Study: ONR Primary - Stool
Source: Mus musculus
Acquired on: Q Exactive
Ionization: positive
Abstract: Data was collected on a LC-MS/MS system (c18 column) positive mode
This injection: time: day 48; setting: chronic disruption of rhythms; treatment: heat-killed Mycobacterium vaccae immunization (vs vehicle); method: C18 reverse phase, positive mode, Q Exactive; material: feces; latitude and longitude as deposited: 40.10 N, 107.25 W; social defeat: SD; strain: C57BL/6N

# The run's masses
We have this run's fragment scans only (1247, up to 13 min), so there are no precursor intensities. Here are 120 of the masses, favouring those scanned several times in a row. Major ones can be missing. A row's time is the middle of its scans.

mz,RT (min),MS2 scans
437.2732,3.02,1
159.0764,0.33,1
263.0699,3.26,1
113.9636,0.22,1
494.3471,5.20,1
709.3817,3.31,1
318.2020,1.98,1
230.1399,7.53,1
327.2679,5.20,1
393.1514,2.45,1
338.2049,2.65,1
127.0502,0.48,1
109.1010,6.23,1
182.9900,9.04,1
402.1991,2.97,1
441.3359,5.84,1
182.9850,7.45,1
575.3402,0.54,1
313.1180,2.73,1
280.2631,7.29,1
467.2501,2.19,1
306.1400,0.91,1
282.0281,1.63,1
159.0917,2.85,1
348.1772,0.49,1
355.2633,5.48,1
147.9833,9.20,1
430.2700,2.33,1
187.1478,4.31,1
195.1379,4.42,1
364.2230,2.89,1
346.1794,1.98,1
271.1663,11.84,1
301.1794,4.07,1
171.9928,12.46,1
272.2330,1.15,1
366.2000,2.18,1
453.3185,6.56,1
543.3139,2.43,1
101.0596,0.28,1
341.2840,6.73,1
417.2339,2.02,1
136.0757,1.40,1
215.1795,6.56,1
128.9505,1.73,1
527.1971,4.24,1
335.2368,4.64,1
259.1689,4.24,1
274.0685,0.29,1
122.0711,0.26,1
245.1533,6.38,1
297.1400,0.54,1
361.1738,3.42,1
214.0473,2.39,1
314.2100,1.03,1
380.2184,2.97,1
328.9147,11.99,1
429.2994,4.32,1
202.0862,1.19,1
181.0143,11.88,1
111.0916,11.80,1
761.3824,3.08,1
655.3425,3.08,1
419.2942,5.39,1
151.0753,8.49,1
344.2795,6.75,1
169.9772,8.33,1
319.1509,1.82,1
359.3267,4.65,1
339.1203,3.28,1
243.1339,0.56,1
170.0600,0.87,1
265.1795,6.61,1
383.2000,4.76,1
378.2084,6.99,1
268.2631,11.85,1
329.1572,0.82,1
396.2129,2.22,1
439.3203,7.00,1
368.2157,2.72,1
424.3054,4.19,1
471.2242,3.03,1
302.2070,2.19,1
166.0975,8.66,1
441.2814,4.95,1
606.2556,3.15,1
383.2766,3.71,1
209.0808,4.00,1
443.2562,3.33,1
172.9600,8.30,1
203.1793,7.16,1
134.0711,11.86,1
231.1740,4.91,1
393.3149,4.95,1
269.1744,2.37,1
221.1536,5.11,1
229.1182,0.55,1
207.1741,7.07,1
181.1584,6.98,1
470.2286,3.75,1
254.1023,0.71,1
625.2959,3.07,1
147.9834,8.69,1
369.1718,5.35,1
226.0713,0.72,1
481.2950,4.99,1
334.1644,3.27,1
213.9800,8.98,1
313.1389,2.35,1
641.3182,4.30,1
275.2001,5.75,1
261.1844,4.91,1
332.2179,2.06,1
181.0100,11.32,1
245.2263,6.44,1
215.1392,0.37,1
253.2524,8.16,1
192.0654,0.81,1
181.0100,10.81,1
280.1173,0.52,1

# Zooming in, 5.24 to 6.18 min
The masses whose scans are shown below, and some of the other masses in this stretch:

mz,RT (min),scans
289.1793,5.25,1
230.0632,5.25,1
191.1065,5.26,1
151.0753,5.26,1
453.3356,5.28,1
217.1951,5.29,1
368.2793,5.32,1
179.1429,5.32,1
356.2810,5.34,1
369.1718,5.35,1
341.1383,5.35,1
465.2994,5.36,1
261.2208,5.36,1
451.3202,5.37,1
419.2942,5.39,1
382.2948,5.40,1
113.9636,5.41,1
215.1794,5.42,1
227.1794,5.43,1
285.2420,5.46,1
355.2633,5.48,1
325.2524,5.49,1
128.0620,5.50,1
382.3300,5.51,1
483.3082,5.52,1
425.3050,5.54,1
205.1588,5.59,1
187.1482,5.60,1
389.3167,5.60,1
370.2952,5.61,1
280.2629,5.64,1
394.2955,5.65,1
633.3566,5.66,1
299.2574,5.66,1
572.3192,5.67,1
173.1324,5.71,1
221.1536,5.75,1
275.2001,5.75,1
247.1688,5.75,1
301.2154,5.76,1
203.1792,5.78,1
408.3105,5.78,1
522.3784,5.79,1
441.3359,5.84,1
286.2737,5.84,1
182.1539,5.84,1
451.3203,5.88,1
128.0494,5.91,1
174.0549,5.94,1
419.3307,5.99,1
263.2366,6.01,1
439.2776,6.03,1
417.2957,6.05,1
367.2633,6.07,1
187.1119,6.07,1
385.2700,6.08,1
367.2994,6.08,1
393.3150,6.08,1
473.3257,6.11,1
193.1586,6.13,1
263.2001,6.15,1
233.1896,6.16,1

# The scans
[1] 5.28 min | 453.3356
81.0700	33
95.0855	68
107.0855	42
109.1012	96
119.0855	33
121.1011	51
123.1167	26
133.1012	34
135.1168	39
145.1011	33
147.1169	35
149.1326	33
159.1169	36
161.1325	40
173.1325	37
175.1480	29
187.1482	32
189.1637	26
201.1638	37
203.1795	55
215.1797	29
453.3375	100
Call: Composition C30H45O3+; not identified further. (p = 1.00).
Peaks:
81.0700 C6H9+
95.0855 C7H11+
107.0855 C8H11+
109.1012 C8H13+
119.0855 C9H11+
121.1011 C9H13+
123.1167 C9H15+
133.1012 C10H13+
135.1168 C10H15+
145.1011 C11H13+
147.1169 C11H15+
149.1326 C11H17+
159.1169 C12H15+
161.1325 C12H17+
173.1325 C13H17+
175.1480 C13H19+
187.1482 C14H19+
189.1637 C14H21+
201.1638 C15H21+
203.1795 C15H23+
215.1797 C16H23+
453.3375 precursor

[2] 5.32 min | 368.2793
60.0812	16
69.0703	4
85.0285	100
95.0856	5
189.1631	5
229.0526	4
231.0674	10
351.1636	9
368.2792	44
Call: Composition C21H38NO4+; not identified further. (p = 1.00). Class: Fatty Acyls.
Peaks:
60.0812 C3H10N+
85.0285 C4H5O2+
95.0856 C7H11+
189.1631 C14H21+
368.2792 precursor

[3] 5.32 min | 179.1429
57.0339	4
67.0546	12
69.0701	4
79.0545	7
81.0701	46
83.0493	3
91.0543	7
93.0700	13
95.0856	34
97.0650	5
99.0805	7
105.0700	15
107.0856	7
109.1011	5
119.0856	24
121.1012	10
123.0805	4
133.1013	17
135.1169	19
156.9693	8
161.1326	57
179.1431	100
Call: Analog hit: 12-Hydroxy lauric acid | O=C(O)CCCCCCCCCCCO | [M+H-2H2O]+ | delta -2.0157 | -H2. Ion formula C12H19O+. The link is tentative.
Peaks:
57.0339 C3H5O+
67.0546 C5H7+
69.0701 C5H9+
79.0545 C6H7+
81.0701 C6H9+ (loss of C6H10O)
83.0493 C5H7O+ (loss of C7H12)
91.0543 C7H7+ (loss of C5H12O)
93.0700 C7H9+ (loss of C5H10O)
95.0856 C7H11+ (loss of C5H8O)
97.0650 C6H9O+ (loss of C6H10)
99.0805 C6H11O+ (loss of C6H8)
105.0700 C8H9+ (loss of C4H10O)
107.0856 C8H11+ (loss of C4H8O)
109.1011 C8H13+ (loss of C4H6O)
119.0856 C9H11+ (loss of C3H8O)
121.1012 C9H13+ (loss of C3H6O)
123.0805 C8H11O+ (loss of C4H8)
133.1013 C10H13+ (loss of C2H6O)
135.1169 C10H15+ (loss of C2H4O)
161.1326 C12H17+ (loss of H2O)
179.1431 precursor

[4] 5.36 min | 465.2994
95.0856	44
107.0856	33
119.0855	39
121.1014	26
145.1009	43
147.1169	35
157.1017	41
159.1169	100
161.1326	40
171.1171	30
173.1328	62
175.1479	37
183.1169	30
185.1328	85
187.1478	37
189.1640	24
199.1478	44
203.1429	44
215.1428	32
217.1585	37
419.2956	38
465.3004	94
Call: Composition C30H41O4+; not identified further. (p = 0.98).
Peaks:
95.0856 C7H11+
107.0856 C8H11+
119.0855 C9H11+
121.1014 C9H13+
145.1009 C11H13+
147.1169 C11H15+
157.1017 C12H13+
159.1169 C12H15+
161.1326 C12H17+
171.1171 C13H15+
173.1328 C13H17+
175.1479 C13H19+
183.1169 C14H15+
185.1328 C14H17+
187.1478 C14H19+
189.1640 C14H21+
199.1478 C15H19+
203.1429 C14H19O+
215.1428 C15H19O+
217.1585 C15H21O+
419.2956 C29H39O2+ (loss of CH2O2)
465.3004 precursor

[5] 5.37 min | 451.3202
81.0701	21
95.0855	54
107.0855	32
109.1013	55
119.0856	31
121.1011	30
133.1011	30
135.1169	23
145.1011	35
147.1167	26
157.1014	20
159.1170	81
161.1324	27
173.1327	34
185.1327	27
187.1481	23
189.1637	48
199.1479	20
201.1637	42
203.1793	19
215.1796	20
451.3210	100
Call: Composition C30H43O3+; not identified further. (p = 1.00).
Peaks:
81.0701 C6H9+
95.0855 C7H11+
107.0855 C8H11+
109.1013 C8H13+
119.0856 C9H11+
121.1011 C9H13+
133.1011 C10H13+
135.1169 C10H15+
145.1011 C11H13+
147.1167 C11H15+
157.1014 C12H13+
159.1170 C12H15+
161.1324 C12H17+
173.1327 C13H17+
185.1327 C14H17+
187.1481 C14H19+
189.1637 C14H21+
199.1479 C15H19+
201.1637 C15H21+
203.1793 C15H23+
215.1796 C16H23+
451.3210 precursor

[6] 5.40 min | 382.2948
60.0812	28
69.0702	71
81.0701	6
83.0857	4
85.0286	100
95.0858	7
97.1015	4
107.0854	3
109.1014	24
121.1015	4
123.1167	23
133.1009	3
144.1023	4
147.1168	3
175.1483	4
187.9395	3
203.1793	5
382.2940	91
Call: Composition C22H40NO4+; not identified further. (p = 1.00).
Peaks:
60.0812 C3H10N+
69.0702 C5H9+
81.0701 C6H9+
83.0857 C6H11+
85.0286 C4H5O2+
95.0858 C7H11+
109.1014 C8H13+
121.1015 C9H13+
123.1167 C9H15+
175.1483 C13H19+
203.1793 C15H23+
382.2940 precursor

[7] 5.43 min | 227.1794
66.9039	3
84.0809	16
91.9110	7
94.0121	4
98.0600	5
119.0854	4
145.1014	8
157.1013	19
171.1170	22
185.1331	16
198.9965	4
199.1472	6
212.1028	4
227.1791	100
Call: Precursor loses C2H4 to 199.1472, C3H6 to 185.1331, C4H8 to 171.1170. Fragments with one fitting formula: 171.1170 C13H15+, 157.1013 C12H13+, 145.1014 C11H13+, 119.0854 C9H11+. No confident formula. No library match.

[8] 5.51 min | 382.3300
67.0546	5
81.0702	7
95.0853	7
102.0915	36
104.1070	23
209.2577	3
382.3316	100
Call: Composition C23H44NO3+; not identified further. (p = 1.00). Class: Fatty Acyls.
Peaks:
67.0546 C5H7+
81.0702 C6H9+
95.0853 C7H11+
102.0915 C5H12NO+
104.1070 C5H14NO+
382.3316 precursor

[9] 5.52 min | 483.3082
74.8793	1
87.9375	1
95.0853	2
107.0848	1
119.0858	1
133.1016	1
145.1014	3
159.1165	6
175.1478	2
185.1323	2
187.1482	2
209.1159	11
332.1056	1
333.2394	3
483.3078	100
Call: Fragments with one fitting formula: 159.1165 C12H15+, 145.1014 C11H13+, 133.1016 C10H13+, 119.0858 C9H11+, 95.0853 C7H11+. No confident formula. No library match.

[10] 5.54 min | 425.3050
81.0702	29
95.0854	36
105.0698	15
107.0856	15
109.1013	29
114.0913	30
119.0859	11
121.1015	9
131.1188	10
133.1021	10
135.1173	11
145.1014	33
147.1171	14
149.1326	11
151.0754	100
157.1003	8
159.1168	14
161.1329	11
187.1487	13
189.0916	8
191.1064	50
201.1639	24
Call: Composition C28H41O3+; not identified further. (p = 1.00). Class: Prenol lipids.
Peaks:
81.0702 C6H9+
95.0854 C7H11+
105.0698 C8H9+
107.0856 C8H11+
109.1013 C8H13+
119.0859 C9H11+
121.1015 C9H13+
133.1021 C10H13+
135.1173 C10H15+
145.1014 C11H13+
147.1171 C11H15+
149.1326 C11H17+
151.0754 C9H11O2+
157.1003 C12H13+
159.1168 C12H15+
161.1329 C12H17+
187.1487 C14H19+
189.0916 C12H13O2+
191.1064 C12H15O2+
201.1639 C15H21+

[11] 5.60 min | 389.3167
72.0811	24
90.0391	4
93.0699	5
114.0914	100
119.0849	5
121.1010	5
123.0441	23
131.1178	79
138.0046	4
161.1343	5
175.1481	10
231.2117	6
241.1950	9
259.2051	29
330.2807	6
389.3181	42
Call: Tentative composition C24H41N2O2+. (p = 0.74).
Peaks:
72.0811 C4H10N+
93.0699 C7H9+
114.0914 C6H12NO+
119.0849 C9H11+
121.1010 C9H13+
123.0441 C7H7O2+
131.1178 C6H15N2O+
175.1481 C13H19+
231.2117 C17H27+
241.1950 C18H25+
259.2051 C18H27O+
389.3181 precursor

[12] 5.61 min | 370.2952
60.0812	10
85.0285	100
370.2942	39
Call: Composition C21H40NO4+; not identified further. (p = 1.00). Class: Fatty Acyls.
Peaks:
60.0812 C3H10N+
85.0285 C4H5O2+
370.2942 precursor

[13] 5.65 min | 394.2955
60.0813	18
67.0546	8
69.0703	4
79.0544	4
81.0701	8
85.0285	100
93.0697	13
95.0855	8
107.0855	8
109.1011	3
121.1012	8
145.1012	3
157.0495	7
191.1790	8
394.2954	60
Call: Composition C23H40NO4+; not identified further. (p = 1.00). Class: Fatty Acyls.
Peaks:
60.0813 C3H10N+
67.0546 C5H7+
79.0544 C6H7+
81.0701 C6H9+
85.0285 C4H5O2+
93.0697 C7H9+
95.0855 C7H11+
107.0855 C8H11+
121.1012 C9H13+
157.0495 C7H9O4+
191.1790 C14H23+
394.2954 precursor

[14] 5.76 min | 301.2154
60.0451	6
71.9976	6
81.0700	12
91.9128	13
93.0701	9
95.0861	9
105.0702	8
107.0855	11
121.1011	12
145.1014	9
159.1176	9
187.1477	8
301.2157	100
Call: Tentative composition C20H29O2+. (p = 0.75).
Peaks:
81.0700 C6H9+
93.0701 C7H9+
95.0861 C7H11+
105.0702 C8H9+
107.0855 C8H11+
121.1011 C9H13+
145.1014 C11H13+
159.1176 C12H15+
187.1477 C14H19+
301.2157 precursor

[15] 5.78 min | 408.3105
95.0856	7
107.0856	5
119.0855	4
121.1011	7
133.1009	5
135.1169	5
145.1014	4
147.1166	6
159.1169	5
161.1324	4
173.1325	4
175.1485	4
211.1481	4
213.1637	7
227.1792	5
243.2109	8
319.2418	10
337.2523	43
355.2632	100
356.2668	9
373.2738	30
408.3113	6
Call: Composition C24H42NO4+; not identified further. (p = 1.00). Class: Steroids and steroid derivatives.
Peaks:
95.0856 C7H11+
107.0856 C8H11+
119.0855 C9H11+
121.1011 C9H13+
133.1009 C10H13+
135.1169 C10H15+
145.1014 C11H13+
147.1166 C11H15+
159.1169 C12H15+
161.1324 C12H17+
173.1325 C13H17+
175.1485 C13H19+
213.1637 C16H21+
243.2109 C18H27+
319.2418 C24H31+
337.2523 C24H33O+
355.2632 C24H35O2+ (loss of 2 H2O + NH3)
373.2738 C24H37O3+ (loss of H2O + NH3)
408.3113 precursor

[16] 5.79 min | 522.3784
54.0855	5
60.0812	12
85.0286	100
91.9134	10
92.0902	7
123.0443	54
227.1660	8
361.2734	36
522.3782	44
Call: C30H52NO6+; most likely C30H51NO6 as [M+H]+. No structure assigned. (p = 0.95). Class: Fatty Acyls.
Peaks:
60.0812 C3H10N+
85.0286 C4H5O2+
123.0443 C7H7O2+
361.2734 C23H37O3+
522.3782 precursor
Candidates for C30H51NO6 [M+H]+, with the chance of each:
0.18 C[N+](C)(C)CC(CC(=O)[O-])OC(=O)CCCCCCCCCCCCCCCCc1cc(O)cc(O)c1 (in silico)
0.03 CC(CCCCCCCCCCCCCCc1cc(O)cc(O)c1)C(=O)OC(CC(=O)[O-])C[N+](C)(C)C (in silico)
0.79 none of these

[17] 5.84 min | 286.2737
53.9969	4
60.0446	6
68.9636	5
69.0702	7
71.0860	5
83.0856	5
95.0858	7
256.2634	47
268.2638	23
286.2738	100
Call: C17H36NO2+; most likely C17H35NO2 as [M+H]+. No structure assigned. (p = 0.70).
Peaks:
60.0446 C2H6NO+
69.0702 C5H9+
71.0860 C5H11+
83.0856 C6H11+
95.0858 C7H11+
256.2634 C16H34NO+ (loss of CH2O)
268.2638 C17H34NO+ (loss of H2O)
286.2738 precursor
Candidates for C17H35NO2 [M+H]+, with the chance of each:
0.14 3-dehydro-15-methylhexadecasphinganine, CC(C)CCCCCCCCCCCC(=O)C(N)CO
0.04 2-amino-1-hydroxyheptadecan-3-one, CCCCCCCCCCCCCCC(=O)C(N)CO
0.82 none of these

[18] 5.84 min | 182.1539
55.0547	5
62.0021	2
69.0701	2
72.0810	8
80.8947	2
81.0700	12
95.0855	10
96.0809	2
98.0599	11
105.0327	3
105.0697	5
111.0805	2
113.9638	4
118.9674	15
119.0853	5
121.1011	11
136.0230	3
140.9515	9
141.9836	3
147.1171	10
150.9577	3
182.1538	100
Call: Tentative composition C11H20NO+. (p = 0.85).
Peaks:
55.0547 C4H7+
69.0701 C5H9+
72.0810 C4H10N+
81.0700 C6H9+
95.0855 C7H11+ (loss of C4H9NO)
96.0809 C6H10N+ (loss of C5H10O)
98.0599 C5H8NO+ (loss of C6H12)
105.0697 C8H9+
111.0805 C7H11O+ (loss of C4H9N)
119.0853 C9H11+
121.1011 C9H13+ (loss of C2H7NO)
147.1171 C11H15+ (loss of H2O + NH3)
182.1538 precursor

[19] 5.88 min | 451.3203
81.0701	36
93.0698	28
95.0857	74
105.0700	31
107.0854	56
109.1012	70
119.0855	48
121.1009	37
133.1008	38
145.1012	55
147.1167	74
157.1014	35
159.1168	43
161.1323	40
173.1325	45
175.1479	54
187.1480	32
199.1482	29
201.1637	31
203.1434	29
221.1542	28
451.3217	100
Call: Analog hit: a known compound | CC(=CCCC(C)C1CCC2(C)C3=CCC4C(C)(C)C(=O)CCC4(C)C3CCC12C)C(=O)O | [M+H-H2O]+ | delta +13.9793 | +O -H2. Ion formula C30H43O3+. Likely change: CH2 oxidized to a carbonyl. The link is tentative.
Peaks:
81.0701 C6H9+
93.0698 C7H9+
95.0857 C7H11+
105.0700 C8H9+
107.0854 C8H11+
109.1012 C8H13+
119.0855 C9H11+
121.1009 C9H13+
133.1008 C10H13+
145.1012 C11H13+
147.1167 C11H15+
159.1168 C12H15+
161.1323 C12H17+
173.1325 C13H17+
175.1479 C13H19+
187.1480 C14H19+
201.1637 C15H21+
203.1434 C14H19O+
451.3217 precursor

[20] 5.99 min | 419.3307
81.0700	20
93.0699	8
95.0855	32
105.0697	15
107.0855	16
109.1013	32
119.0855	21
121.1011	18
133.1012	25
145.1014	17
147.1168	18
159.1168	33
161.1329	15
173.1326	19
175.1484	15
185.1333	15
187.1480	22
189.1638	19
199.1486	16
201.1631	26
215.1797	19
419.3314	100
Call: Tentative composition C30H43O+. (p = 0.76).
Peaks:
81.0700 C6H9+
93.0699 C7H9+
95.0855 C7H11+
105.0697 C8H9+
107.0855 C8H11+
109.1013 C8H13+
119.0855 C9H11+
121.1011 C9H13+
133.1012 C10H13+
145.1014 C11H13+
147.1168 C11H15+
159.1168 C12H15+
161.1329 C12H17+
173.1326 C13H17+
175.1484 C13H19+
185.1333 C14H17+
187.1480 C14H19+
189.1638 C14H21+
199.1486 C15H19+
201.1631 C15H21+
215.1797 C16H23+
419.3314 precursor

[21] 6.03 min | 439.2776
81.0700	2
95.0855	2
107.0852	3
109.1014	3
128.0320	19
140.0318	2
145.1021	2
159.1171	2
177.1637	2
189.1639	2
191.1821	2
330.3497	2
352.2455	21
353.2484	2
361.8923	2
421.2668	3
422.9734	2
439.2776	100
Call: C21H40N2NaO6+; most likely C21H40N2O6 as [M+Na]+. No structure assigned. (p = 0.85). Class: Carboxylic acids and derivatives.
Peaks:
81.0700 C6H9+
95.0855 C7H11+
107.0852 C8H11+
109.1014 C8H13+
128.0320 C3H7NNaO3+
140.0318 C4H7NNaO3+
145.1021 C11H13+
159.1171 C12H15+
177.1637 C13H21+
189.1639 C14H21+
352.2455 C18H35NNaO4+ (loss of C3H5NO2)
421.2668 C21H38N2NaO5+ (loss of H2O)
439.2776 precursor

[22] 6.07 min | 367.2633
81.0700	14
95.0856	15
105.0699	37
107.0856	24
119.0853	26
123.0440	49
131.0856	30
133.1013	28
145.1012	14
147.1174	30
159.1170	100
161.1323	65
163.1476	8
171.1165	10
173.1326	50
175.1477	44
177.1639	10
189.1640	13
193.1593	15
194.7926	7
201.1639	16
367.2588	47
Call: Tentative composition C25H35O2+. (p = 0.77).
Peaks:
81.0700 C6H9+
95.0856 C7H11+
105.0699 C8H9+
107.0856 C8H11+
119.0853 C9H11+
123.0440 C7H7O2+
131.0856 C10H11+
133.1013 C10H13+
145.1012 C11H13+
147.1174 C11H15+
159.1170 C12H15+
161.1323 C12H17+
163.1476 C12H19+
171.1165 C13H15+
173.1326 C13H17+
175.1477 C13H19+
177.1639 C13H21+
189.1640 C14H21+
193.1593 C13H21O+
201.1639 C15H21+

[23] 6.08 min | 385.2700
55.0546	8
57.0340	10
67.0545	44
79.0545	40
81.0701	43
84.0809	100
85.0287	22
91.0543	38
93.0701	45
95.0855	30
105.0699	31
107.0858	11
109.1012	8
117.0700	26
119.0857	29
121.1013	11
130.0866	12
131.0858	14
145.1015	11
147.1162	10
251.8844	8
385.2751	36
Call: Candidate ion formulas, none certain: C20H37N2O5+ 0.50. The first would be C20H36N2O5 as [M+H]+. If C20H37N2O5+: fragment formulas: 147.1162 C11H15+, 145.1015 C11H13+, 131.0858 C10H11+, 130.0866 C6H12NO2+, 121.1013 C9H13+, 119.0857 C9H11+, 117.0700 C9H9+, 109.1012 C8H13+, 107.0858 C8H11+, 105.0699 C8H9+, 95.0855 C7H11+, 93.0701 C7H9+, 91.0543 C7H7+, 85.0287 C4H5O2+, 84.0809 C5H10N+, 81.0701 C6H9+, 79.0545 C6H7+, 67.0545 C5H7+, 57.0340 C3H5O+, 55.0546 C4H7+. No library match.

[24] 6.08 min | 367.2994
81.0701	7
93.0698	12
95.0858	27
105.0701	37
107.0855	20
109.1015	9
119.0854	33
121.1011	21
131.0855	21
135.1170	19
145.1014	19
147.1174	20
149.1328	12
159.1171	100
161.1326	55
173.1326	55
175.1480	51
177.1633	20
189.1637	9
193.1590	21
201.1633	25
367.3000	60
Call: Composition C26H39O+; not identified further. (p = 0.94).
Peaks:
81.0701 C6H9+
93.0698 C7H9+
95.0858 C7H11+
105.0701 C8H9+
107.0855 C8H11+
109.1015 C8H13+
119.0854 C9H11+
121.1011 C9H13+
131.0855 C10H11+
135.1170 C10H15+
145.1014 C11H13+
147.1174 C11H15+
149.1328 C11H17+
159.1171 C12H15+
161.1326 C12H17+
173.1326 C13H17+
175.1480 C13H19+
177.1633 C13H21+
189.1637 C14H21+
193.1590 C13H21O+
201.1633 C15H21+
367.3000 precursor

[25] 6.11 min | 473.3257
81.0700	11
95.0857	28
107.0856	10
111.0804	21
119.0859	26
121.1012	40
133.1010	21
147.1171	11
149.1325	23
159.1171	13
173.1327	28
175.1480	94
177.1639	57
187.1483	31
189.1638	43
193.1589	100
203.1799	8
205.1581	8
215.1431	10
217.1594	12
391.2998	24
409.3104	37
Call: C29H45O5+; most likely C29H44O5 as [M+H]+. No structure assigned. (p = 0.95). Class: Prenol lipids.
Peaks:
81.0700 C6H9+
95.0857 C7H11+
107.0856 C8H11+
111.0804 C7H11O+
119.0859 C9H11+
121.1012 C9H13+
133.1010 C10H13+
147.1171 C11H15+
149.1325 C11H17+
159.1171 C12H15+
173.1327 C13H17+
175.1480 C13H19+
177.1639 C13H21+
187.1483 C14H19+
189.1638 C14H21+
193.1589 C13H21O+
203.1799 C15H23+
205.1581 C14H21O+
215.1431 C15H19O+
217.1594 C15H21O+
391.2998 C28H39O+
409.3104 C28H41O2+ (loss of CH2O2 + H2O)

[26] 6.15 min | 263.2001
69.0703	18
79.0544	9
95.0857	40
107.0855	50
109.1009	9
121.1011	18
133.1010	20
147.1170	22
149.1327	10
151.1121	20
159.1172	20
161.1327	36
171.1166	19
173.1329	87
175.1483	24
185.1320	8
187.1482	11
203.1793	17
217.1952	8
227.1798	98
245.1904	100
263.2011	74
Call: Composition C17H27O2+; not identified further. (p = 1.00).
Peaks:
69.0703 C5H9+
79.0544 C6H7+
95.0857 C7H11+
107.0855 C8H11+
109.1009 C8H13+
121.1011 C9H13+
133.1010 C10H13+
147.1170 C11H15+
149.1327 C11H17+
151.1121 C10H15O+
159.1172 C12H15+
161.1327 C12H17+
173.1329 C13H17+ (loss of C4H10O2)
175.1483 C13H19+ (loss of C4H8O2)
185.1320 C14H17+
187.1482 C14H19+ (loss of C3H8O2)
203.1793 C15H23+ (loss of C2H4O2)
217.1952 C16H25+ (loss of CH2O2)
227.1798 C17H23+ (loss of 2 H2O)
245.1904 C17H25O+ (loss of H2O)
263.2011 precursor

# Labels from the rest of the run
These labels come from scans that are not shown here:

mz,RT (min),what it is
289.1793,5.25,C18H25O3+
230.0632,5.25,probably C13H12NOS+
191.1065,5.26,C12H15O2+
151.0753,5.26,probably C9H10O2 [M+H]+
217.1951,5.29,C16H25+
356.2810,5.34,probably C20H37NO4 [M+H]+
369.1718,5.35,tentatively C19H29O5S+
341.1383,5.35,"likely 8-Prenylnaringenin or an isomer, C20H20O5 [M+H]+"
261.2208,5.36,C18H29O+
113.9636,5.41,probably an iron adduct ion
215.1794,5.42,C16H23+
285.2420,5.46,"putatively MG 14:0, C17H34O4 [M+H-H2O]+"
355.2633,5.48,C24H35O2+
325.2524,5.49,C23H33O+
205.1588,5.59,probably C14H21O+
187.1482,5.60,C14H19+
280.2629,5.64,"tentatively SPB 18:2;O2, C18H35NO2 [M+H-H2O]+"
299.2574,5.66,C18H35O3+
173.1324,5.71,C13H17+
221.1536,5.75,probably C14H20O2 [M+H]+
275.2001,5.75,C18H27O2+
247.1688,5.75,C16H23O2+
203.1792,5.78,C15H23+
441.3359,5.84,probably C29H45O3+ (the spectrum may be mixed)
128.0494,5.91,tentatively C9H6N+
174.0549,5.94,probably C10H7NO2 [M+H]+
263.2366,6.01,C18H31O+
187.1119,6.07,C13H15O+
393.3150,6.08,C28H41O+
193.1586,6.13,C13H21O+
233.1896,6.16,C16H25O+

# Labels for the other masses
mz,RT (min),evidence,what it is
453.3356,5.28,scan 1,C30H45O3+
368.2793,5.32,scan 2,C21H38NO4+
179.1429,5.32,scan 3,C12H19O+
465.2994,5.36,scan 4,C30H41O4+
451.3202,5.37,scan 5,C30H43O3+
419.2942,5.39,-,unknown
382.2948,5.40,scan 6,C22H40NO4+
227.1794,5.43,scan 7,unknown
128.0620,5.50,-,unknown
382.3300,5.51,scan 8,C23H44NO3+
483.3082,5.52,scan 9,unknown
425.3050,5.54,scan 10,C28H41O3+
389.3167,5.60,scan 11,tentatively C24H41N2O2+
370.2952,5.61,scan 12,C21H40NO4+
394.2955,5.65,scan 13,C23H40NO4+
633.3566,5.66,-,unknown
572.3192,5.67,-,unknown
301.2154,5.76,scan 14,tentatively C20H29O2+
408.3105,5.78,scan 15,C24H42NO4+
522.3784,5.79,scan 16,probably C30H51NO6 [M+H]+
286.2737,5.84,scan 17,probably C17H35NO2 [M+H]+
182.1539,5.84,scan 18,tentatively C11H20NO+
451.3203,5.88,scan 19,C30H43O3+
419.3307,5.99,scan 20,tentatively C30H43O+
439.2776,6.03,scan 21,probably C21H40N2O6 [M+Na]+
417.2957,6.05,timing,probably [M+H]+ of the molecule that gives 439.2776 (C21H40N2O6)
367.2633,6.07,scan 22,tentatively C25H35O2+
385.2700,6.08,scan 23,unknown
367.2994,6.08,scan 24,C26H39O+
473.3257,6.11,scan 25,probably C29H44O5 [M+H]+
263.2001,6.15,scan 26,C17H27O2+

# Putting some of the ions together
- At 6.03 min, 2 masses probably come from one molecule, C21H40N2O6: 439.2776 [M+Na]+ and 417.2957 [M+H]+.